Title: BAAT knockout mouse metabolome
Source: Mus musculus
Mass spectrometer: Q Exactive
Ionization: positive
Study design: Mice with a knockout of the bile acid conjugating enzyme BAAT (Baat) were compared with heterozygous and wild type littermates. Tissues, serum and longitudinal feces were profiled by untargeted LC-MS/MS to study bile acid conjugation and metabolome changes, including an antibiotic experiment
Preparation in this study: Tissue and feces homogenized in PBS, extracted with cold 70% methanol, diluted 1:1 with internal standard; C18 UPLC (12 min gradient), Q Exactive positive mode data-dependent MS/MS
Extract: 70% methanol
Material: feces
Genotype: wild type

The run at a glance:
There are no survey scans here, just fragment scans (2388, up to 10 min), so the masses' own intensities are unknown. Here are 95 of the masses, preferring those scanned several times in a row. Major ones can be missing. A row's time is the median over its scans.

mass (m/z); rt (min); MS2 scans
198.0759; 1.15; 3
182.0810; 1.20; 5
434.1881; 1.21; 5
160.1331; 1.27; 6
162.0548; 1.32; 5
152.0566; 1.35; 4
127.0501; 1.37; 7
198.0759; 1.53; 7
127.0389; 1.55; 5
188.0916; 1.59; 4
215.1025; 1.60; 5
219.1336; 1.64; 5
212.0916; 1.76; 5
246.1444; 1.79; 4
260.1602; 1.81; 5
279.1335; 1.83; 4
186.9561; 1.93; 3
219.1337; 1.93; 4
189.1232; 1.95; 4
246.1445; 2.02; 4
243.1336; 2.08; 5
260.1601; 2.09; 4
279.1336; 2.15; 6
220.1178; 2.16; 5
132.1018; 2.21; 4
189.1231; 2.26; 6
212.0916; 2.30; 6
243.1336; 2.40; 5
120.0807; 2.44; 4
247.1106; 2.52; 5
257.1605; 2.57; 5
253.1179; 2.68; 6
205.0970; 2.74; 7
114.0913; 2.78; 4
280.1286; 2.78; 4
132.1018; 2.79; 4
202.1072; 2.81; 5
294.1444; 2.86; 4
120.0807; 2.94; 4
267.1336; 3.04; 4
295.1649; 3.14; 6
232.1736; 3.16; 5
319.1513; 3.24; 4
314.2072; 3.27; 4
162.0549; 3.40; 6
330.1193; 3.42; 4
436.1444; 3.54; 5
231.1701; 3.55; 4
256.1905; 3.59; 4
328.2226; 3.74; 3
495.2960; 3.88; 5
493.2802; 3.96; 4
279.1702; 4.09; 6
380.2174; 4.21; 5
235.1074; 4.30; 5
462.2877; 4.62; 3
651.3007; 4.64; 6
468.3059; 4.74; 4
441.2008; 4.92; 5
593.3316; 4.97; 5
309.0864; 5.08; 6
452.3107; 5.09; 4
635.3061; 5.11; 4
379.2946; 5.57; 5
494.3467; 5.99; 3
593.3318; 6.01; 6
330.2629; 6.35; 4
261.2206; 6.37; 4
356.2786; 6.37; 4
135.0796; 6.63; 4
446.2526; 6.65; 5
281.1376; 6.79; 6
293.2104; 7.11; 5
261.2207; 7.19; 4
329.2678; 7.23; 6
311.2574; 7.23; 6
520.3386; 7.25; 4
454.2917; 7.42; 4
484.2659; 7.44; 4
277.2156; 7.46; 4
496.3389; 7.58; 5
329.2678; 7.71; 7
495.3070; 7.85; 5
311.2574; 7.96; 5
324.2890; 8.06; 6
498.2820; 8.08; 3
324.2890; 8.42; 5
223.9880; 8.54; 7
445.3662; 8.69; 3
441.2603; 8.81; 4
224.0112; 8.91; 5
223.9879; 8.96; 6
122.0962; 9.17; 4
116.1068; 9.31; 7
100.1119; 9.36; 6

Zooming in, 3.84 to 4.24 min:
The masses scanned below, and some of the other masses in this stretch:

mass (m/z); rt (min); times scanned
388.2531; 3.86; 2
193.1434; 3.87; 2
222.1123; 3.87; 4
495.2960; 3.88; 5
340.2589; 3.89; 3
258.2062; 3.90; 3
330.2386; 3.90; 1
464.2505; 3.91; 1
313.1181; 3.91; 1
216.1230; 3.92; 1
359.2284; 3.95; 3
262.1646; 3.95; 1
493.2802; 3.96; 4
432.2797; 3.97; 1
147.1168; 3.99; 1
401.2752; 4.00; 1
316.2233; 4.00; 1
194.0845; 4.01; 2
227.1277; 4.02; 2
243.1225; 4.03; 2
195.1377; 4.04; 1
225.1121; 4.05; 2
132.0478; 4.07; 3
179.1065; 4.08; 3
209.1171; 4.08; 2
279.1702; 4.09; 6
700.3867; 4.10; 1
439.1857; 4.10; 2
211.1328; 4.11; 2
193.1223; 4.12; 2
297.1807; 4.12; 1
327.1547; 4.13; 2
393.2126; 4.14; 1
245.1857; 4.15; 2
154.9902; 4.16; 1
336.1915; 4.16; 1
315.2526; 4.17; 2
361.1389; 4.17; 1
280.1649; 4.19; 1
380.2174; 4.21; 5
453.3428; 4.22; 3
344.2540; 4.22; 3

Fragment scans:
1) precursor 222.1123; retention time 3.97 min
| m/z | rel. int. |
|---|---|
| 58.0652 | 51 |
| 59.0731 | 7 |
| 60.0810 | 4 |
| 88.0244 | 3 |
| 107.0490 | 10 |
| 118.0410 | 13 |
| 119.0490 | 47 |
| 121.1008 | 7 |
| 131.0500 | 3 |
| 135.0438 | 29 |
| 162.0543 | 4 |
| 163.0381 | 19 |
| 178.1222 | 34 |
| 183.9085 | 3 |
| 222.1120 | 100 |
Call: Composition C12H16NO3+; not identified further. Confidence 1.00.
Fragment ions: m/z 222.1120 C12H16NO3+ precursor; m/z 178.1222 C11H16NO+ loss of CO2; m/z 163.0381 C9H7O3+ loss of C3H9N; m/z 162.0543 C9H8NO2+ loss of C3H8O; m/z 135.0438 C8H7O2+ loss of C4H9NO; m/z 121.1008 C9H13+; m/z 119.0490 C8H7O+; m/z 118.0410 C8H6O+•; m/z 107.0490 C7H7O+; m/z 60.0810 C3H10N+; m/z 58.0652 C3H8N+

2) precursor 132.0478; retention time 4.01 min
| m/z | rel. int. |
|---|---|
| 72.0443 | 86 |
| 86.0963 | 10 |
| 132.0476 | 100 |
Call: Composition C5H10NOS+; not identified further. Possibly formed in the source. Confidence 0.92.
Fragment ions: m/z 132.0476 C5H10NOS+ precursor; m/z 72.0443 C3H6NO+ loss of C2H4S

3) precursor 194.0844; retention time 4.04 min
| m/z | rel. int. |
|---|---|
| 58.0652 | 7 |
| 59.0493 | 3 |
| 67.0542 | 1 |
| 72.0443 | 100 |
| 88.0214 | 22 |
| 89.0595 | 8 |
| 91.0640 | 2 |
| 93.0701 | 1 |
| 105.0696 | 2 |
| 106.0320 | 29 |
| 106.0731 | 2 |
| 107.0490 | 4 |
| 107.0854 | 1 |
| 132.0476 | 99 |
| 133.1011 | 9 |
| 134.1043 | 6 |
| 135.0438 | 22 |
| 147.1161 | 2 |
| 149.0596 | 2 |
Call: Ion C7H16NO3S+, likely [M+H]+ of C7H15NO3S; structure open. Confidence 0.94.
Structure candidates for C7H15NO3S [M+H]+, most likely first: CN(C)C(=S)OCCOCCO (in silico): 0.10; CC(OCCO)SC(=O)N(C)C (in silico): 0.03; none of these: 0.87
Fragment ions: m/z 132.0476 C5H10NOS+ loss of C2H6O2; m/z 107.0490 C7H7O+; m/z 106.0320 C3H8NOS+ loss of C4H8O2; m/z 89.0595 C4H9O2+; m/z 88.0214 C3H6NS+; m/z 72.0443 C3H6NO+; m/z 58.0652 C3H8N+

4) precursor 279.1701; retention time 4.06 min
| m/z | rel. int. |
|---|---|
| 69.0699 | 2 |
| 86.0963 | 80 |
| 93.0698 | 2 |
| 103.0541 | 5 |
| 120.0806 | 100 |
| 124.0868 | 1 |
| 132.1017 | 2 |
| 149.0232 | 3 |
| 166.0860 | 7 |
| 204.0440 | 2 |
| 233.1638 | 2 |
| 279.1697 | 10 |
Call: Putatively H-Leu-Phe-OH (C15H22N2O3, [M+H]+): CC(C)CC(N)C(=O)NC(Cc1ccccc1)C(=O)O Regioisomers cannot be ruled out by MS2. Compound class: Organic acids and derivatives / Carboxylic acids and derivatives.
Fragment ions: m/z 279.1697 C15H23N2O3+ precursor; m/z 166.0860 C9H12NO2+; m/z 120.0806 C8H10N+; m/z 103.0541 C8H7+; m/z 86.0963 C5H12N+; m/z 69.0699 C5H9+

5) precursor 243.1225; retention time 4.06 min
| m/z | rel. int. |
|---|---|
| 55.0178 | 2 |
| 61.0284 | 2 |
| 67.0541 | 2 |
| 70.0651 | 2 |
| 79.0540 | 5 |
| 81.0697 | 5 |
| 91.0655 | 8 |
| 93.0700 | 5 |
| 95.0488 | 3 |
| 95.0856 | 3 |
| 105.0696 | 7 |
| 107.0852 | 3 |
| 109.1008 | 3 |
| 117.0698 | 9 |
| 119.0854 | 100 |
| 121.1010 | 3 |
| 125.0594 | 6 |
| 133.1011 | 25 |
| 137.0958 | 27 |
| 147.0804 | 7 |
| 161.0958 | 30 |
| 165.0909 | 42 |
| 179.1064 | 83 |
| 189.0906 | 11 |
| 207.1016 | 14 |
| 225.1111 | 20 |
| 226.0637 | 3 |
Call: Composition C12H19O5+; not identified further. Confidence 1.00.
Fragment ions: m/z 225.1111 C12H17O4+ loss of H2O; m/z 207.1016 C12H15O3+ loss of 2 H2O; m/z 189.0906 C12H13O2+ loss of 3 H2O; m/z 179.1064 C11H15O2+ loss of CH2O2 + H2O; m/z 165.0909 C10H13O2+ loss of C2H6O3; m/z 161.0958 C11H13O+; m/z 147.0804 C10H11O+; m/z 137.0958 C9H13O+; m/z 133.1011 C10H13+; m/z 125.0594 C7H9O2+; m/z 119.0854 C9H11+; m/z 117.0698 C9H9+; m/z 105.0696 C8H9+; m/z 93.0700 C7H9+; m/z 81.0697 C6H9+; m/z 79.0540 C6H7+

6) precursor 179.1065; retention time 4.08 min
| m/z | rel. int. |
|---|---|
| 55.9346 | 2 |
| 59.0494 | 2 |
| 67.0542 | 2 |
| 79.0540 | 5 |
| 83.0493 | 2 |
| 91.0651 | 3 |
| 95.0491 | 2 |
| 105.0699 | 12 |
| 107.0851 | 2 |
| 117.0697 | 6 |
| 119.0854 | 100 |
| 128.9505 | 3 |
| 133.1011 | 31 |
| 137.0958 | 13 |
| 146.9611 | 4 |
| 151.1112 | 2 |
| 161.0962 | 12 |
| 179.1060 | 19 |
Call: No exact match. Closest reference: 3-hydroxy-4,6-nonadienoic acid, CCC=CC=CC(O)CC(=O)O ([M+H-H2O]+ 153.0910), shifted by +26.0157 (+C2H2). Ion formula C11H15O2+. Reads as C2H2 more (two carbons and a double bond). The link is tentative.
Fragment ions: m/z 179.1060 C11H15O2+ precursor; m/z 161.0962 C11H13O+ loss of H2O; m/z 137.0958 C9H13O+ loss of C2H2O; m/z 133.1011 C10H13+ loss of CH2O2; m/z 119.0854 C9H11+ loss of C2H4O2; m/z 117.0697 C9H9+ loss of C2H6O2; m/z 107.0851 C8H11+ loss of C3H4O2; m/z 105.0699 C8H9+ loss of C3H6O2; m/z 95.0491 C6H7O+ loss of C5H8O; m/z 83.0493 C5H7O+ loss of C6H8O; m/z 79.0540 C6H7+; m/z 67.0542 C5H7+

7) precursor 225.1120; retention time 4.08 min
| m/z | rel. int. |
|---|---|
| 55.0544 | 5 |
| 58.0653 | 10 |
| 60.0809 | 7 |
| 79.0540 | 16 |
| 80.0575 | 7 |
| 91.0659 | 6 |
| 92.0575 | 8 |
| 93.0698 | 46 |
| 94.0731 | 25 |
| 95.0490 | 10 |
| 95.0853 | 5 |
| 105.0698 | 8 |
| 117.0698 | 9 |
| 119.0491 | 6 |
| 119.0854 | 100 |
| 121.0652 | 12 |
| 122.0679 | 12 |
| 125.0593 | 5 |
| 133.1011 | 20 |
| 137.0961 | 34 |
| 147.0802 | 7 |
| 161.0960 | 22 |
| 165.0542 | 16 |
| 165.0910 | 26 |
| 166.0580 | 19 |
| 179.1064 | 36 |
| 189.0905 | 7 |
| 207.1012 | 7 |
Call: Composition C12H17O4+; not identified further. Confidence 0.99.
Fragment ions: m/z 207.1012 C12H15O3+ loss of H2O; m/z 189.0905 C12H13O2+ loss of 2 H2O; m/z 179.1064 C11H15O2+ loss of CH2O2; m/z 165.0910 C10H13O2+ loss of C2H4O2; m/z 165.0542 C9H9O3+ loss of C3H8O; m/z 161.0960 C11H13O+ loss of CH2O2 + H2O; m/z 147.0802 C10H11O+ loss of C2H6O3; m/z 137.0961 C9H13O+ loss of C3H4O3; m/z 133.1011 C10H13+ loss of C2H4O4; m/z 125.0593 C7H9O2+; m/z 121.0652 C8H9O+; m/z 119.0854 C9H11+; m/z 119.0491 C8H7O+; m/z 117.0698 C9H9+; m/z 105.0698 C8H9+; m/z 95.0853 C7H11+; m/z 95.0490 C6H7O+; m/z 93.0698 C7H9+; m/z 79.0540 C6H7+; m/z 55.0544 C4H7+

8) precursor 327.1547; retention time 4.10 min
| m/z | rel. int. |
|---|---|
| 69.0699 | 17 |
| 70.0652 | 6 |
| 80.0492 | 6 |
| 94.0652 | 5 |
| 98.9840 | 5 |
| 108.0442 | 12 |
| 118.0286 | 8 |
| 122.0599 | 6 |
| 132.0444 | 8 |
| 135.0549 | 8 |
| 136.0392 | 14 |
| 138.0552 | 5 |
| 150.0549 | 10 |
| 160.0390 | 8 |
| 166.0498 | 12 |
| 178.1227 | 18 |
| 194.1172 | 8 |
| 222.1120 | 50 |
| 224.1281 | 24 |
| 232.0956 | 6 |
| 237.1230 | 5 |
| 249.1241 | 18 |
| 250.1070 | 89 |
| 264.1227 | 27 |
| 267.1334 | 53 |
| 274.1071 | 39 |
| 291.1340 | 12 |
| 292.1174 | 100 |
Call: Ion C15H23N2O6+, likely [M+H]+ of C15H22N2O6; structure open. Confidence 0.86.
Fragment ions: m/z 292.1174 C15H18NO5+ loss of H2O + NH3; m/z 291.1340 C15H19N2O4+ loss of 2 H2O; m/z 274.1071 C15H16NO4+ loss of 2 H2O + NH3; m/z 267.1334 C13H19N2O4+ loss of C2H4O2; m/z 264.1227 C14H18NO4+ loss of CH5NO2; m/z 250.1070 C13H16NO4+ loss of C2H7NO2; m/z 237.1230 C12H17N2O3+ loss of C3H6O3; m/z 232.0956 C13H14NO3+; m/z 224.1281 C12H18NO3+; m/z 222.1120 C12H16NO3+; m/z 194.1172 C11H16NO2+; m/z 178.1227 C11H16NO+; m/z 166.0498 C8H8NO3+; m/z 160.0390 C9H6NO2+; m/z 150.0549 C8H8NO2+; m/z 138.0552 C7H8NO2+; m/z 136.0392 C7H6NO2+; m/z 135.0549 C7H7N2O+; m/z 132.0444 C8H6NO+; m/z 122.0599 C7H8NO+; m/z 118.0286 C7H4NO+; m/z 108.0442 C6H6NO+; m/z 94.0652 C6H8N+; m/z 80.0492 C5H6N+; m/z 70.0652 C4H8N+; m/z 69.0699 C5H9+

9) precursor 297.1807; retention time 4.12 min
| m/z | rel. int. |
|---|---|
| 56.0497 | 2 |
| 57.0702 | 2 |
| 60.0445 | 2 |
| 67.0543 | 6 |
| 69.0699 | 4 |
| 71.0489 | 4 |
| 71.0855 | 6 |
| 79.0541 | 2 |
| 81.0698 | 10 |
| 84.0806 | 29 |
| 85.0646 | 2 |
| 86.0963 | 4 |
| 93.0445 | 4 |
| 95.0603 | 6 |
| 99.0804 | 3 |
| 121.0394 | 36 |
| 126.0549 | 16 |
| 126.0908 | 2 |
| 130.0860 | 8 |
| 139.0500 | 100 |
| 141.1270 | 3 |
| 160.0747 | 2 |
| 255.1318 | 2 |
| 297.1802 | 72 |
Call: Ion formula probably C15H25N2O4+. This ion alone may not settle the call. Confidence 0.63.
Fragment ions: m/z 297.1802 C15H25N2O4+ precursor; m/z 139.0500 C6H7N2O2+; m/z 130.0860 C6H12NO2+; m/z 126.0549 C6H8NO2+; m/z 121.0394 C6H5N2O+; m/z 95.0603 C5H7N2+; m/z 86.0963 C5H12N+; m/z 84.0806 C5H10N+; m/z 81.0698 C6H9+; m/z 71.0855 C5H11+; m/z 69.0699 C5H9+; m/z 67.0543 C5H7+

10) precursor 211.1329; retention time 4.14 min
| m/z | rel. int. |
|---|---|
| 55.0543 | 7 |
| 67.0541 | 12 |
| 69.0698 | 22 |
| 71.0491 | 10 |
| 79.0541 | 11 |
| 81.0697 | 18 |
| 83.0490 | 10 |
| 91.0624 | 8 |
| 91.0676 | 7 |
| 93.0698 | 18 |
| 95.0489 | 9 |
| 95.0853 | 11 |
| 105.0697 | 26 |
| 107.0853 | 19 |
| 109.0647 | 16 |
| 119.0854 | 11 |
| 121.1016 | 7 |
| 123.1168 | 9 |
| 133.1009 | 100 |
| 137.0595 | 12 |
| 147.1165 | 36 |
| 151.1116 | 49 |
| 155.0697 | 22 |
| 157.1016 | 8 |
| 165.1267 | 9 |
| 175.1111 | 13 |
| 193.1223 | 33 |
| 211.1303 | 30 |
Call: C12H18O3, seen as [M+H]+. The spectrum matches Jasmonic acid, C1(=O)CCC(CC(=O)O)C1CC=CCC (MSI level 2). Class: Fatty Acyls.
Fragment ions: m/z 211.1303 C12H19O3+ precursor; m/z 193.1223 C12H17O2+ loss of H2O; m/z 175.1111 C12H15O+ loss of 2 H2O; m/z 165.1267 C11H17O+ loss of CH2O2; m/z 157.1016 C12H13+ loss of 3 H2O; m/z 155.0697 C8H11O3+ loss of C4H8; m/z 151.1116 C10H15O+ loss of C2H4O2; m/z 147.1165 C11H15+ loss of CH2O2 + H2O; m/z 137.0595 C8H9O2+ loss of C4H10O; m/z 133.1009 C10H13+ loss of C2H6O3; m/z 123.1168 C9H15+ loss of C3H4O3; m/z 121.1016 C9H13+ loss of C3H6O3; m/z 119.0854 C9H11+ loss of C3H8O3; m/z 109.0647 C7H9O+; m/z 107.0853 C8H11+; m/z 105.0697 C8H9+; m/z 95.0853 C7H11+; m/z 95.0489 C6H7O+; m/z 93.0698 C7H9+; m/z 83.0490 C5H7O+; m/z 81.0697 C6H9+; m/z 79.0541 C6H7+; m/z 71.0491 C4H7O+; m/z 69.0698 C5H9+; m/z 67.0541 C5H7+; m/z 55.0543 C4H7+

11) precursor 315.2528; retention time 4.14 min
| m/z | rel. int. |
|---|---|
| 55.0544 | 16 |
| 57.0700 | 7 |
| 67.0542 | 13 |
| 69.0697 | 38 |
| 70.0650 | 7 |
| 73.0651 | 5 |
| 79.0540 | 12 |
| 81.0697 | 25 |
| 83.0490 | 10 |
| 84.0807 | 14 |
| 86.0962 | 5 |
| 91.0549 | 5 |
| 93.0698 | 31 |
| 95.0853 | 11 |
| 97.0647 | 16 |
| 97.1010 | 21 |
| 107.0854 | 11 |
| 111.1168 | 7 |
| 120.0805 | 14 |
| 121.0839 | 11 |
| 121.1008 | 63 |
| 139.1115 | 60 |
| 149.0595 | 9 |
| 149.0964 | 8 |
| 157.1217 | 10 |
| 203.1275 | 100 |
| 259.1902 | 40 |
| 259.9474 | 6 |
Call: [M+H]+ of Dibutyl sebacate (C18H34O4); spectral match. CCCCOC(=O)CCCCCCCCC(=O)OCCCC Regioisomers cannot be ruled out by MS2. Class: Fatty Acyls.
Fragment ions: m/z 259.1902 C14H27O4+ loss of C4H8; m/z 203.1275 C10H19O4+; m/z 157.1217 C9H17O2+; m/z 149.0964 C10H13O+; m/z 139.1115 C9H15O+; m/z 121.1008 C9H13+; m/z 111.1168 C8H15+; m/z 107.0854 C8H11+; m/z 97.1010 C7H13+; m/z 97.0647 C6H9O+; m/z 95.0853 C7H11+; m/z 93.0698 C7H9+; m/z 91.0549 C7H7+; m/z 83.0490 C5H7O+; m/z 81.0697 C6H9+; m/z 79.0540 C6H7+; m/z 73.0651 C4H9O+; m/z 69.0697 C5H9+; m/z 67.0542 C5H7+; m/z 57.0700 C4H9+; m/z 55.0544 C4H7+

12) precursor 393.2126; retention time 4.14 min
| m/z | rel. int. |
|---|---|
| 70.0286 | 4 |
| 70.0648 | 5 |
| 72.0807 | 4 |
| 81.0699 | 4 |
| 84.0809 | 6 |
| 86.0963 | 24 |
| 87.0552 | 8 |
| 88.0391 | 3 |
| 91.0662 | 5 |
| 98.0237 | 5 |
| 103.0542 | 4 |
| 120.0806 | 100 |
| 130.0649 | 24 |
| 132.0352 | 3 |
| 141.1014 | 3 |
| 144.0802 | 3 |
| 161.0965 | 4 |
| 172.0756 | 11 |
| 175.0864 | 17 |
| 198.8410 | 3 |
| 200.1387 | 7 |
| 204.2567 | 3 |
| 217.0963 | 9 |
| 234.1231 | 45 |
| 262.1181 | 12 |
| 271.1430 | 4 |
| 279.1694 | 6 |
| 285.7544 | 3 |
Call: Tentatively Asn-Phe-Leu, CC(C)CC(NC(=O)C(Cc1ccccc1)NC(=O)C(N)CC(N)=O)C(=O)O or a related isomer (C19H28N4O5, [M+H]+). Confidence 0.52. Likely class: Polypeptides.
Structure candidates for C19H28N4O5 [M+H]+, most likely first: Asn-Phe-Leu, CC(C)CC(NC(=O)C(Cc1ccccc1)NC(=O)C(N)CC(N)=O)C(=O)O: 0.32; Asn-Phe-Ile, CCC(C)C(NC(=O)C(Cc1ccccc1)NC(=O)C(N)CC(N)=O)C(=O)O: 0.09; none of these: 0.59
Fragment ions: m/z 279.1694 C15H23N2O3+; m/z 271.1430 C16H19N2O2+; m/z 262.1181 C13H16N3O3+; m/z 234.1231 C12H16N3O2+; m/z 217.0963 C12H13N2O2+; m/z 200.1387 C9H18N3O2+; m/z 175.0864 C10H11N2O+; m/z 172.0756 C11H10NO+; m/z 161.0965 C11H13O+; m/z 130.0649 C9H8N+; m/z 120.0806 C8H10N+; m/z 103.0542 C8H7+; m/z 98.0237 C4H4NO2+; m/z 87.0552 C3H7N2O+; m/z 86.0963 C5H12N+; m/z 84.0809 C5H10N+; m/z 81.0699 C6H9+; m/z 70.0648 C4H8N+; m/z 70.0286 C3H4NO+

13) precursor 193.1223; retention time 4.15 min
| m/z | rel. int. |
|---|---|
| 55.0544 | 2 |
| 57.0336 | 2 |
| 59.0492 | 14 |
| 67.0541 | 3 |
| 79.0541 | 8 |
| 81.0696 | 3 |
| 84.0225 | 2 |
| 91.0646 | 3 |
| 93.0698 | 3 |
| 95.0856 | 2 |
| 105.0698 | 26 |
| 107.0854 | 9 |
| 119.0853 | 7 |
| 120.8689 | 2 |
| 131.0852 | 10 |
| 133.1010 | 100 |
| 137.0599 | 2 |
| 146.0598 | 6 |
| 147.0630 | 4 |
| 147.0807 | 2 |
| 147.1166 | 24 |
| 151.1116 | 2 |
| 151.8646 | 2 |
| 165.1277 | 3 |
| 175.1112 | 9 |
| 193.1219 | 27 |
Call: Comes out with scan 10, and together they fit one molecule, C12H18O3, as [M+H]+ there and [M+H-H2O]+ here. That would make the ion C12H17O2+.
Fragment ions: m/z 193.1219 C12H17O2+ precursor; m/z 175.1112 C12H15O+ loss of H2O; m/z 147.1166 C11H15+ loss of CH2O2; m/z 133.1010 C10H13+ loss of C2H4O2; m/z 131.0852 C10H11+ loss of C2H6O2; m/z 119.0853 C9H11+ loss of C3H6O2; m/z 107.0854 C8H11+ loss of C4H6O2; m/z 105.0698 C8H9+ loss of C4H8O2; m/z 79.0541 C6H7+; m/z 59.0492 C3H7O+

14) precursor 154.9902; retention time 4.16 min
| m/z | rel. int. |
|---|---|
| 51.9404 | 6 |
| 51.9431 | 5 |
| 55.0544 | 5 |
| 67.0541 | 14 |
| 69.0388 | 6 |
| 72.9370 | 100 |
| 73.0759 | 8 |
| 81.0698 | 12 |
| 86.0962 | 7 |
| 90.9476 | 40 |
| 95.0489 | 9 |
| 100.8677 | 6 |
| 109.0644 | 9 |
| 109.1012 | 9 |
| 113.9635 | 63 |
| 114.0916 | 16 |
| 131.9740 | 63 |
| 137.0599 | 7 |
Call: Likely iron adduct ion: FeC4H7N2O+. Confidence 0.95.

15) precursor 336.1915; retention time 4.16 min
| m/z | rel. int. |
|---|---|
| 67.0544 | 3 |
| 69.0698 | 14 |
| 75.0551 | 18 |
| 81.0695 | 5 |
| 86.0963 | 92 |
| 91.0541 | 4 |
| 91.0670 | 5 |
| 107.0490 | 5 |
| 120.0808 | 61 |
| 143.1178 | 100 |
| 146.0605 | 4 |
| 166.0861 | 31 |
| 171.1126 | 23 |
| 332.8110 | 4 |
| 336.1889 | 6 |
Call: Ion C17H26N3O4+, likely [M+H]+ of C17H25N3O4; structure open. Confidence 0.99.
Structure candidates for C17H25N3O4 [M+H]+, most likely first: Gly-Ile-Phe, CCC(C)C(NC(=O)CN)C(=O)NC(Cc1ccccc1)C(=O)O: 0.22; Gly-Leu-Phe, CC(C)CC(NC(=O)CN)C(=O)NC(Cc1ccccc1)C(=O)O: 0.19; none of these: 0.59
Fragment ions: m/z 336.1889 C17H26N3O4+ precursor; m/z 171.1126 C8H15N2O2+; m/z 166.0861 C9H12NO2+; m/z 143.1178 C7H15N2O+; m/z 120.0808 C8H10N+; m/z 107.0490 C7H7O+; m/z 86.0963 C5H12N+; m/z 81.0695 C6H9+; m/z 75.0551 C2H7N2O+; m/z 69.0698 C5H9+

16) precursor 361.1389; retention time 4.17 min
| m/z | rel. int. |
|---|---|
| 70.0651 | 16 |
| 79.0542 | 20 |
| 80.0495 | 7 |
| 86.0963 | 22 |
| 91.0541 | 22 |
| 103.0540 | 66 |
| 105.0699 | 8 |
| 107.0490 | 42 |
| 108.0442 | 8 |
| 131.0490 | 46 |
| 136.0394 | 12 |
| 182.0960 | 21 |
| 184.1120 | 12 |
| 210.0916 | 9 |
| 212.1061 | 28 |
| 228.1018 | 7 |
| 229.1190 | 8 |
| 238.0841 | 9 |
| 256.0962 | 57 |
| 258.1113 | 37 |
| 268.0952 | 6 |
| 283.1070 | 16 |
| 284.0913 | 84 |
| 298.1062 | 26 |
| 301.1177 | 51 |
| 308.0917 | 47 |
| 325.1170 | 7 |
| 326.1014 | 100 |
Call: Ion formula probably C18H21N2O6+. This scan alone may not settle the call. Confidence 0.61.
Fragment ions: m/z 326.1014 C18H16NO5+ loss of H2O + NH3; m/z 325.1170 C18H17N2O4+ loss of 2 H2O; m/z 308.0917 C18H14NO4+ loss of 2 H2O + NH3; m/z 301.1177 C16H17N2O4+ loss of C2H4O2; m/z 298.1062 C17H16NO4+ loss of CH5NO2; m/z 284.0913 C16H14NO4+ loss of C2H7NO2; m/z 283.1070 C16H15N2O3+ loss of C2H6O3; m/z 258.1113 C15H16NO3+; m/z 256.0962 C15H14NO3+; m/z 228.1018 C14H14NO2+; m/z 212.1061 C14H14NO+; m/z 210.0916 C14H12NO+; m/z 184.1120 C13H14N+; m/z 182.0960 C13H12N+; m/z 136.0394 C7H6NO2+; m/z 131.0490 C9H7O+; m/z 108.0442 C6H6NO+; m/z 107.0490 C7H7O+; m/z 105.0699 C8H9+; m/z 103.0540 C8H7+; m/z 91.0541 C7H7+; m/z 86.0963 C5H12N+; m/z 80.0495 C5H6N+; m/z 79.0542 C6H7+; m/z 70.0651 C4H8N+

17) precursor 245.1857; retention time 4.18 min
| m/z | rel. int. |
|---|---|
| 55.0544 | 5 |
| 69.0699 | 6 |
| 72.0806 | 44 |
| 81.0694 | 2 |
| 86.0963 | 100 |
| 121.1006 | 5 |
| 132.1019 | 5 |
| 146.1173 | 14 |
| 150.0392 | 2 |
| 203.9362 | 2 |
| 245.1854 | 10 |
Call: Ion C12H25N2O3+, likely [M+H]+ of C12H24N2O3; structure open. Confidence 0.98. Likely class: Carboxylic acids and derivatives.
Fragment ions: m/z 245.1854 C12H25N2O3+ precursor; m/z 146.1173 C7H16NO2+ loss of C5H9NO; m/z 132.1019 C6H14NO2+; m/z 121.1006 C9H13+; m/z 86.0963 C5H12N+; m/z 72.0806 C4H10N+; m/z 69.0699 C5H9+; m/z 55.0544 C4H7+

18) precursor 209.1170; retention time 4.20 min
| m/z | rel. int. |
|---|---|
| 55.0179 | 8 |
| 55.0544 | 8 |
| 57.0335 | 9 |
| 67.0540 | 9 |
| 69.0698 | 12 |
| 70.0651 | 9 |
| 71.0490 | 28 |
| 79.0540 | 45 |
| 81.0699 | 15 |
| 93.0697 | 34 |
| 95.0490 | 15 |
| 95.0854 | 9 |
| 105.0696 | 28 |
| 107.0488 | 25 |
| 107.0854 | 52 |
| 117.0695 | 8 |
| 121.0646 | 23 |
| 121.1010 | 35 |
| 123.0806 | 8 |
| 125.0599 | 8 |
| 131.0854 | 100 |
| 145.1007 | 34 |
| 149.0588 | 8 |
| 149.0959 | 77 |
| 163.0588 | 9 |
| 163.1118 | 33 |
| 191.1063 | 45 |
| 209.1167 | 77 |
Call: Tentatively 12-hydroxyjasmonic acid, O=C(O)CC1CCC(=O)C1CC=CCCO or a related isomer (C12H18O4, [M+H-H2O]+). Confidence 0.63.
Structure candidates for C12H18O4 [M+H-H2O]+, most likely first: 12-hydroxyjasmonic acid, O=C(O)CC1CCC(=O)C1CC=CCCO: 0.22; 4'-hydroxyjasmonic acid, CC(O)C=CCC1C(=O)CCC1CC(=O)O: 0.06; none of these: 0.72
Fragment ions: m/z 209.1167 C12H17O3+ precursor; m/z 191.1063 C12H15O2+ loss of H2O; m/z 163.1118 C11H15O+ loss of CH2O2; m/z 149.0959 C10H13O+ loss of C2H4O2; m/z 149.0588 C9H9O2+ loss of C3H8O; m/z 145.1007 C11H13+ loss of CH2O2 + H2O; m/z 131.0854 C10H11+ loss of C2H6O3; m/z 125.0599 C7H9O2+ loss of C5H8O; m/z 123.0806 C8H11O+ loss of C4H6O2; m/z 121.1010 C9H13+ loss of C3H4O3; m/z 121.0646 C8H9O+ loss of C4H8O2; m/z 117.0695 C9H9+ loss of C3H8O3; m/z 107.0854 C8H11+; m/z 107.0488 C7H7O+; m/z 105.0696 C8H9+; m/z 95.0854 C7H11+; m/z 95.0490 C6H7O+; m/z 93.0697 C7H9+; m/z 81.0699 C6H9+; m/z 79.0540 C6H7+; m/z 71.0490 C4H7O+; m/z 69.0698 C5H9+; m/z 67.0540 C5H7+; m/z 57.0335 C3H5O+; m/z 55.0544 C4H7+; m/z 55.0179 C3H3O+

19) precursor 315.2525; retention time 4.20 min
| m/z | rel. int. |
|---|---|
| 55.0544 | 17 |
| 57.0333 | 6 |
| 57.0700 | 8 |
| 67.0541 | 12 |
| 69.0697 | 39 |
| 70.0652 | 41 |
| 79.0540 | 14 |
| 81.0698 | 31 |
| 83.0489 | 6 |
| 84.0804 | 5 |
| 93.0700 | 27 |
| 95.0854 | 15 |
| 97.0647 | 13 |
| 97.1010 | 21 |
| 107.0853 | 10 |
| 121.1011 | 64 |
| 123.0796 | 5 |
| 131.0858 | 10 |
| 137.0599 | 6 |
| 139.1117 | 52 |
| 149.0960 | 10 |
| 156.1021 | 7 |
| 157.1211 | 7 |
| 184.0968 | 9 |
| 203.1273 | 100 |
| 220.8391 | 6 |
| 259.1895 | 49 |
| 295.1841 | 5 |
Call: Level 2: Dibutyl sebacate | C18H34O4 | [M+H]+ | CCCCOC(=O)CCCCCCCCC(=O)OCCCC. Compound class: Lipids and lipid-like molecules / Fatty Acyls.
Fragment ions: m/z 259.1895 C14H27O4+ loss of C4H8; m/z 203.1273 C10H19O4+; m/z 157.1211 C9H17O2+; m/z 149.0960 C10H13O+; m/z 139.1117 C9H15O+; m/z 131.0858 C10H11+; m/z 123.0796 C8H11O+; m/z 121.1011 C9H13+; m/z 107.0853 C8H11+; m/z 97.1010 C7H13+; m/z 97.0647 C6H9O+; m/z 95.0854 C7H11+; m/z 93.0700 C7H9+; m/z 83.0489 C5H7O+; m/z 81.0698 C6H9+; m/z 79.0540 C6H7+; m/z 69.0697 C5H9+; m/z 67.0541 C5H7+; m/z 57.0700 C4H9+; m/z 57.0333 C3H5O+; m/z 55.0544 C4H7+

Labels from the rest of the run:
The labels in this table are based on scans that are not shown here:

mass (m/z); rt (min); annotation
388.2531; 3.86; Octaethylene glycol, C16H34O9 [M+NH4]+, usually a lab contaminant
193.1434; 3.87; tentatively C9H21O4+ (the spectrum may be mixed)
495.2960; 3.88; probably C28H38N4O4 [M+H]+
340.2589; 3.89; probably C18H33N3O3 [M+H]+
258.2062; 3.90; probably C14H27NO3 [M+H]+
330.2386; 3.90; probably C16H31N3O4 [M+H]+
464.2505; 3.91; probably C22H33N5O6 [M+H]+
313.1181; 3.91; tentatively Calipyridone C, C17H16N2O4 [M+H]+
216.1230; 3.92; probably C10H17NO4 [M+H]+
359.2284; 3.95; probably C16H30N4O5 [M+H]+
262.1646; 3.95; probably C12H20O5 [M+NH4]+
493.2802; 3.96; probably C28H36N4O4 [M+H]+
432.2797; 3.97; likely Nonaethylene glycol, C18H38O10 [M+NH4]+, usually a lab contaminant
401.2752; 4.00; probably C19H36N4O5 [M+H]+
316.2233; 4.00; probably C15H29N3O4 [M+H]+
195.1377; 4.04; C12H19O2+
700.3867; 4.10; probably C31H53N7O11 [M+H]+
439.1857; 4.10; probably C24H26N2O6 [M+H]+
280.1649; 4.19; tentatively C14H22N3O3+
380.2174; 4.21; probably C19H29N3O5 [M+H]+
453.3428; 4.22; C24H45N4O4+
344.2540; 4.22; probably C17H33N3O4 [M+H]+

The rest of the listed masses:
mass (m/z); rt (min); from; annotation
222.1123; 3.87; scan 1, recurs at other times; C12H16NO3+ (perhaps background, or a peak's tail)
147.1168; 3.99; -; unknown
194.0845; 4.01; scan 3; probably C7H15NO3S [M+H]+
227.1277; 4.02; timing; probably [M+H]+ of the molecule that gives 209.1171 (tentatively 12-hydroxyjasmonic acid or an isomer)
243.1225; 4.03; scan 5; C12H19O5+
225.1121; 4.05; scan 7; C12H17O4+
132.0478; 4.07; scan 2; probably C5H10NOS+
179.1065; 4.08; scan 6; C11H15O2+
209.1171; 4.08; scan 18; tentatively 12-hydroxyjasmonic acid or an isomer, C12H18O4 [M+H-H2O]+
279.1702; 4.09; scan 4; putatively H-Leu-Phe-OH or an isomer, C15H22N2O3 [M+H]+
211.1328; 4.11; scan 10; putatively Jasmonic acid, C12H18O3 [M+H]+
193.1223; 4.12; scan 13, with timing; probably [M+H-H2O]+ of the molecule that gives 211.1328 (putatively Jasmonic acid)
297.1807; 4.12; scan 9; tentatively C15H25N2O4+
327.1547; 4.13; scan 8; probably C15H22N2O6 [M+H]+
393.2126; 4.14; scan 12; tentatively Asn-Phe-Leu or an isomer, C19H28N4O5 [M+H]+
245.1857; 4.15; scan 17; probably C12H24N2O3 [M+H]+
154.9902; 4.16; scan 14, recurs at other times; probably an iron adduct ion (perhaps background, or a peak's tail)
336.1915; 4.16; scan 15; probably C17H25N3O4 [M+H]+
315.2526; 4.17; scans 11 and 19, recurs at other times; putatively Dibutyl sebacate, C18H34O4 [M+H]+, usually a lab contaminant (perhaps background, or a peak's tail)
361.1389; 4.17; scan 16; tentatively C18H21N2O6+

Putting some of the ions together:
- At 4.08 min, 2 masses probably come from one molecule, tentatively 12-hydroxyjasmonic acid or an isomer (C12H18O4): 209.1171 [M+H-H2O]+ and 227.1277 [M+H]+.
- At 4.11 min, 2 masses probably come from one molecule, putatively Jasmonic acid (C12H18O3): 211.1328 [M+H]+ and 193.1223 [M+H-H2O]+.